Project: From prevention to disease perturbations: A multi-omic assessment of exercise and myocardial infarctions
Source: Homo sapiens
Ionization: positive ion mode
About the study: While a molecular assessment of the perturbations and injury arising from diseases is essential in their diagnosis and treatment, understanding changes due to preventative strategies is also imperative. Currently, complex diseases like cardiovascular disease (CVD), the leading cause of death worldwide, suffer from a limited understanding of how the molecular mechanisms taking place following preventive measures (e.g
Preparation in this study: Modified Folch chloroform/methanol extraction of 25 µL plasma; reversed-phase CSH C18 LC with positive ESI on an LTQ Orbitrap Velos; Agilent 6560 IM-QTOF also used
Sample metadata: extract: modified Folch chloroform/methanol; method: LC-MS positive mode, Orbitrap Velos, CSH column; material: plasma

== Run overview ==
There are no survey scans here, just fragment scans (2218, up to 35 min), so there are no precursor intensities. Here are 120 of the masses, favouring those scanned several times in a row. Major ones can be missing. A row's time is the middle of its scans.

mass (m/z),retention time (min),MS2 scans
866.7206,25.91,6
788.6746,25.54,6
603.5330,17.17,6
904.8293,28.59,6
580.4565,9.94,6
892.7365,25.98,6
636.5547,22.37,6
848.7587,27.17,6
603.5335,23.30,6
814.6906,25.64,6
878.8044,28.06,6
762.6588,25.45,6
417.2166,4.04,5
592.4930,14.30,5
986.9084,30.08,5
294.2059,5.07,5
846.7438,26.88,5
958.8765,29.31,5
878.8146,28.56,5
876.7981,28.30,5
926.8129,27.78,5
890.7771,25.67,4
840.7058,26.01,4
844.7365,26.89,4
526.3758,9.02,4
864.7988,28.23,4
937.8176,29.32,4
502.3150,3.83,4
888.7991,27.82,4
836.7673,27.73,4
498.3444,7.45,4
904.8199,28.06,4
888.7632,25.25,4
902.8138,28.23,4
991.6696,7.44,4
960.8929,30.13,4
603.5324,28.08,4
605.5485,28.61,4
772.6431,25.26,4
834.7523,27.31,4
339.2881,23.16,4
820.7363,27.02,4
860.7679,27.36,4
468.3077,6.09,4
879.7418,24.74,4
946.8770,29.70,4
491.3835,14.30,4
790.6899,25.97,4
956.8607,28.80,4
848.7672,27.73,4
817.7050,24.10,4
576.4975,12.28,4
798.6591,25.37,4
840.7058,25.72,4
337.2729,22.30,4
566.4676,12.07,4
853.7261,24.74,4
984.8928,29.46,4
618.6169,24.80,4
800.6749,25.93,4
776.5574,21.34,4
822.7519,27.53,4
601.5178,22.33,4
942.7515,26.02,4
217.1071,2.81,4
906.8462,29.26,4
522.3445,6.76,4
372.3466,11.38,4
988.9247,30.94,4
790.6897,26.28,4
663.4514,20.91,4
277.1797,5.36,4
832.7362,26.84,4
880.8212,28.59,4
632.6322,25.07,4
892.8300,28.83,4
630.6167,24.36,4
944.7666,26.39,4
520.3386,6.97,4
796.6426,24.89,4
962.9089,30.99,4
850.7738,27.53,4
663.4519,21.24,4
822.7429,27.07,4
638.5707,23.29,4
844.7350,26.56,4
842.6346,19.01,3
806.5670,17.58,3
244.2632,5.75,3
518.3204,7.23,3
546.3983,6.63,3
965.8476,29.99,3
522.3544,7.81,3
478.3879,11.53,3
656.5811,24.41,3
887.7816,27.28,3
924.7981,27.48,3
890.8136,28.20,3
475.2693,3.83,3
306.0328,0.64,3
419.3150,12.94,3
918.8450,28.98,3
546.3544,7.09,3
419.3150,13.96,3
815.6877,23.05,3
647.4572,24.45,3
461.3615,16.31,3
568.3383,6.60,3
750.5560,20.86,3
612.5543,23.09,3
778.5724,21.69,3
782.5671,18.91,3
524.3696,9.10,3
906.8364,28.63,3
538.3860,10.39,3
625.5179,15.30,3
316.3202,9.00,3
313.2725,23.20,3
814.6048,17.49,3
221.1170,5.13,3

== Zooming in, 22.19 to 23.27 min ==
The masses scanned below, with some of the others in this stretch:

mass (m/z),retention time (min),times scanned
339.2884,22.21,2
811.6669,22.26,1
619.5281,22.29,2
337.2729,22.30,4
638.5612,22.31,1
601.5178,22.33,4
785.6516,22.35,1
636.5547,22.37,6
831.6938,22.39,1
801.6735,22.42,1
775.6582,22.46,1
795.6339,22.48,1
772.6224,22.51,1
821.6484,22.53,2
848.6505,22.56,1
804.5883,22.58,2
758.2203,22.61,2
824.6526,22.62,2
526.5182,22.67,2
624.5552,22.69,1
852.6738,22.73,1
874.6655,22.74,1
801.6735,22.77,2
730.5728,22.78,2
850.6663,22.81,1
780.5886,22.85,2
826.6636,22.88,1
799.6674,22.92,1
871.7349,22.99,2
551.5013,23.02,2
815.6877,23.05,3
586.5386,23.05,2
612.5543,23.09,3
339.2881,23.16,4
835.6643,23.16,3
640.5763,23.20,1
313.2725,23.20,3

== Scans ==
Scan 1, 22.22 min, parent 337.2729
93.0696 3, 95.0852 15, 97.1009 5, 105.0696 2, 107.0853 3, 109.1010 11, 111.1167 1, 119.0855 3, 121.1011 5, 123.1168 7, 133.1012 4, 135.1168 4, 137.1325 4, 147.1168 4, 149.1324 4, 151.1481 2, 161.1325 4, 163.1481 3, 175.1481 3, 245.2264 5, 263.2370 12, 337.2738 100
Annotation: Ion formula C21H37O3+; adduct and structure open.
Annotated peaks: 93.0696 C7H9+; 95.0852 C7H11+; 97.1009 C7H13+; 105.0696 C8H9+; 107.0853 C8H11+; 109.1010 C8H13+; 111.1167 C8H15+; 119.0855 C9H11+; 121.1011 C9H13+; 123.1168 C9H15+; 133.1012 C10H13+; 135.1168 C10H15+; 137.1325 C10H17+; 147.1168 C11H15+; 149.1324 C11H17+; 151.1481 C11H19+; 161.1325 C12H17+; 163.1481 C12H19+; 175.1481 C13H19+; 245.2264 C18H29+; 263.2370 C18H31O+; 337.2738 C21H37O3+ precursor

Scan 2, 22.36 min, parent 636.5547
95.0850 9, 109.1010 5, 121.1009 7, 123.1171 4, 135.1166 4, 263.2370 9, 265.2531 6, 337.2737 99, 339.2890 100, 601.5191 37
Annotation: Lipid: DG 18:1_18:2 (C39H70O5, [M+NH4]+).
Annotated peaks: 95.0850 C7H11+; 109.1010 C8H13+; 121.1009 C9H13+; 123.1171 C9H15+; 135.1166 C10H15+; 263.2370 C18H31O+; 265.2531 C18H33O+; 337.2737 C21H37O3+; 339.2890 C21H39O3+; 601.5191 C39H69O4+

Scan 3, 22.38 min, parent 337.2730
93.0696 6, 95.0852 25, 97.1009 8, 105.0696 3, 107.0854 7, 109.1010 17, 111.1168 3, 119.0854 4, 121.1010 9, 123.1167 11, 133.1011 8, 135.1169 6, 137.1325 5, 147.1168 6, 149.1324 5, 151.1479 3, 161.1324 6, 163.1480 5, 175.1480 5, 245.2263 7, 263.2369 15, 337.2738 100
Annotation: Ion formula C21H37O3+; adduct and structure open.
Annotated peaks: 93.0696 C7H9+; 95.0852 C7H11+; 97.1009 C7H13+; 105.0696 C8H9+; 107.0854 C8H11+; 109.1010 C8H13+; 111.1168 C8H15+; 119.0854 C9H11+; 121.1010 C9H13+; 123.1167 C9H15+; 133.1011 C10H13+; 135.1169 C10H15+; 137.1325 C10H17+; 147.1168 C11H15+; 149.1324 C11H17+; 151.1479 C11H19+; 161.1324 C12H17+; 163.1480 C12H19+; 175.1480 C13H19+; 245.2263 C18H29+; 263.2369 C18H31O+; 337.2738 C21H37O3+ precursor

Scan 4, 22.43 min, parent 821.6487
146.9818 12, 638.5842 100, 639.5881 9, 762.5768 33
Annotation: Likely formula C46H91N2O6P ([M+Na]+, ion C46H91N2NaO6P+). Class: Sphingolipids.
Annotated peaks: 146.9818 C2H5NaO4P+; 762.5768 C43H82NNaO6P+

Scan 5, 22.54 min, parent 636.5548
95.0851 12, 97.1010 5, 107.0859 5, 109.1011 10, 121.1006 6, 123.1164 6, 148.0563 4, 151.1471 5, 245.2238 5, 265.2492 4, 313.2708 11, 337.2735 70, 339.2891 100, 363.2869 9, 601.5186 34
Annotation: Lipid: DG 18:1_18:2 (C39H70O5, [M+NH4]+).
Annotated peaks: 95.0851 C7H11+; 97.1010 C7H13+; 107.0859 C8H11+; 109.1011 C8H13+; 121.1006 C9H13+; 123.1164 C9H15+; 151.1471 C11H19+; 337.2735 C21H37O3+; 339.2891 C21H39O3+; 601.5186 C39H69O4+

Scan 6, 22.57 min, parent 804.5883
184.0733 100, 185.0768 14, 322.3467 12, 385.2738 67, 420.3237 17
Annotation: Ion formula C47H83NO7P+; adduct and structure open. Class: Glycerophospholipids.
Annotated peaks: 184.0733 C5H15NO4P+; 322.3467 C22H44N+; 385.2738 C25H37O3+; 420.3237 C22H47NO4P+

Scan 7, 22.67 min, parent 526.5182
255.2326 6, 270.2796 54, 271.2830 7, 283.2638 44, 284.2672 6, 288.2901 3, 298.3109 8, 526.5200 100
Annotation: Ion formula C33H68NO3+; adduct and structure open. A better scan would help confirm this.
Annotated peaks: 255.2326 C16H31O2+; 270.2796 C17H36NO+; 283.2638 C18H35O2+; 288.2901 C17H38NO2+; 298.3109 C19H40NO+; 526.5200 C33H68NO3+ precursor

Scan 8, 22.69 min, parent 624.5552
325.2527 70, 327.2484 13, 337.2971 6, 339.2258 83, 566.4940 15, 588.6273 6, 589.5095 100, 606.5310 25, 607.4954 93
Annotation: Tentative composition C38H74NO5+.

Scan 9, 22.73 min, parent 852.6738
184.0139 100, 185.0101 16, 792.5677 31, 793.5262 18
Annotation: Likely the lipid PC O-42:5 (C50H92NO7P, [M+H]+). What was isolated is the M+2 isotope of that ion.

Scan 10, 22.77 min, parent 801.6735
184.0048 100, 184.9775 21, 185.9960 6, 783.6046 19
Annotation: Tentative composition C46H92N2O6P+. What was isolated is the M+2 isotope of that ion.

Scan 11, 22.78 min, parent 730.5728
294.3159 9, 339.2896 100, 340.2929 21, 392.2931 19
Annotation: Ion formula C41H81NO7P+; adduct and structure open. Class: Glycerophospholipids.
Annotated peaks: 294.3159 C20H40N+; 339.2896 C21H39O3+

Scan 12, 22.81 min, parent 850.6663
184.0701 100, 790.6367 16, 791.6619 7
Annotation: Ion formula C50H93NO7P+; adduct and structure open. A better scan would help confirm this.

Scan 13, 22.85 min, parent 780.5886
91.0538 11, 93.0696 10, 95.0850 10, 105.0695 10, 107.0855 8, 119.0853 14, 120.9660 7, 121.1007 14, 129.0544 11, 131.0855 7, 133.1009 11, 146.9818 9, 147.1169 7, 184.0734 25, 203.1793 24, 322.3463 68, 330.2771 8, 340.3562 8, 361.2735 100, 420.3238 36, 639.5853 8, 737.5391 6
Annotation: Ion formula C45H83NO7P+; adduct and structure open. Class: Glycerophospholipids.
Annotated peaks: 91.0538 C7H7+; 93.0696 C7H9+; 95.0850 C7H11+; 105.0695 C8H9+; 107.0855 C8H11+; 119.0853 C9H11+; 121.1007 C9H13+; 129.0544 C6H9O3+; 131.0855 C10H11+; 133.1009 C10H13+; 147.1169 C11H15+; 184.0734 C5H15NO4P+; 203.1793 C15H23+; 322.3463 C22H44N+; 340.3562 C22H46NO+; 361.2735 C23H37O3+; 420.3238 C22H47NO4P+; 639.5853 C40H80O3P+

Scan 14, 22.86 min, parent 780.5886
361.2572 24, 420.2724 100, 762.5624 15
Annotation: Tentative composition C45H83NO7P+. A better scan would help confirm this.

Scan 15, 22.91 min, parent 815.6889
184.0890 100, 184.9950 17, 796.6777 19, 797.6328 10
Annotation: A weak lead: SM 42:2;O2, C47H93N2O6P, [M+H]+. What was isolated is the M+2 isotope of that ion.

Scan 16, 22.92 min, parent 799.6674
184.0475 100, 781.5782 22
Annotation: Tentative composition C46H92N2O6P+. A better scan would help confirm this.

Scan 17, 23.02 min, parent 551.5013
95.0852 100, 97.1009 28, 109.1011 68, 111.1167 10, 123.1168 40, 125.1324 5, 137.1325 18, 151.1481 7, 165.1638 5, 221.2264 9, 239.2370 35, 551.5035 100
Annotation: Ion formula C35H67O4+; adduct and structure open. Class: Glycerolipids.
Annotated peaks: 95.0852 C7H11+; 97.1009 C7H13+; 109.1011 C8H13+; 111.1167 C8H15+; 123.1168 C9H15+; 125.1324 C9H17+; 137.1325 C10H17+; 151.1481 C11H19+; 165.1638 C12H21+; 221.2264 C16H29+; 239.2370 C16H31O+; 551.5035 C35H67O4+ precursor

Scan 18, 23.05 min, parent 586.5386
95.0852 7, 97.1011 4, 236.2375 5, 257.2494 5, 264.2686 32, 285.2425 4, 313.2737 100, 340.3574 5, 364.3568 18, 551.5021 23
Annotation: Ion formula C35H72NO5+; adduct and structure open. Class: Glycerolipids.
Annotated peaks: 95.0852 C7H11+; 97.1011 C7H13+; 236.2375 C16H30N+; 264.2686 C18H34N+; 285.2425 C17H33O3+; 313.2737 C19H37O3+; 340.3574 C22H46NO+; 551.5021 C35H67O4+

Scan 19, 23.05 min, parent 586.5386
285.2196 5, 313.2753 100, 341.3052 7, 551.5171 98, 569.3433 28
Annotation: Ion formula C35H72NO5+; adduct and structure open. Some main peaks are unassigned, so the spectrum may be mixed.

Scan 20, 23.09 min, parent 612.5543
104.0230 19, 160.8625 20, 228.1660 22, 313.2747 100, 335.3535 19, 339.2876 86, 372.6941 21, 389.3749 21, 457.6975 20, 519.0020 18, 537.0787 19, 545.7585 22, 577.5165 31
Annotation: Fragments are those of a diacylglycerol. Mass fits DG 16:0_18:1, C37H70O5, as [M+NH4]+.
Annotated peaks: 313.2747 C19H37O3+; 577.5165 C37H69O4+

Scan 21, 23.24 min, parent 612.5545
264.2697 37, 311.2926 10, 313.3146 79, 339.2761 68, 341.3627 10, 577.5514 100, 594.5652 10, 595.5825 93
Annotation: Tentative composition C37H74NO5+. Some main peaks are unassigned, so the spectrum may be mixed.

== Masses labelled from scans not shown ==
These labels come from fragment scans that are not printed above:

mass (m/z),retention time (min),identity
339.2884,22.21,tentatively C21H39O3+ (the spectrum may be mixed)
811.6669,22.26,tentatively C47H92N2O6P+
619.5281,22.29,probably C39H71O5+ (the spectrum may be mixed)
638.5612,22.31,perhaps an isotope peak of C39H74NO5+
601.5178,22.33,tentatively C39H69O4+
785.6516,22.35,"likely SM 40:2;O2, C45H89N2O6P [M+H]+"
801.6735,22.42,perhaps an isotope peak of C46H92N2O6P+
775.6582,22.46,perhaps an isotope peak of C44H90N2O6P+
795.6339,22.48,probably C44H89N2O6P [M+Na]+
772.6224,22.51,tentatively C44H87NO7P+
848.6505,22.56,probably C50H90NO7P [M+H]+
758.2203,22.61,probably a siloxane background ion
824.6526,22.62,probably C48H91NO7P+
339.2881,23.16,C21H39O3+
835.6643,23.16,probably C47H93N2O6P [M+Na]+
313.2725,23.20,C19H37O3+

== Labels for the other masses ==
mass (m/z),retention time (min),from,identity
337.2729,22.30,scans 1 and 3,C21H37O3+
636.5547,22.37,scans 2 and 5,"DG 18:1_18:2, C39H70O5 [M+NH4]+"
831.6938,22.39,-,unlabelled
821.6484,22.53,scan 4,probably C46H91N2O6P [M+Na]+
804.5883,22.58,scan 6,C47H83NO7P+
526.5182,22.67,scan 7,probably C33H68NO3+
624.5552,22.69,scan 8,tentatively C38H74NO5+
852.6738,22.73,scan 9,perhaps an isotope peak of C50H93NO7P+
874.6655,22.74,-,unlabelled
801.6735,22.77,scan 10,perhaps an isotope peak of C46H92N2O6P+
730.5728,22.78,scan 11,C41H81NO7P+
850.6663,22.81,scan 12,probably C50H93NO7P+
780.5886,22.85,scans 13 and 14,C45H83NO7P+
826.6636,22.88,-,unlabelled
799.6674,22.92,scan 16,tentatively C46H92N2O6P+
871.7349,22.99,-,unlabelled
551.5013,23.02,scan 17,C35H67O4+
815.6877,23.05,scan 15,perhaps an isotope peak of C47H94N2O6P+
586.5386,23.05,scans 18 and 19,C35H72NO5+
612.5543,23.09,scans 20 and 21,"DG 16:0_18:1, C37H70O5 [M+NH4]+"
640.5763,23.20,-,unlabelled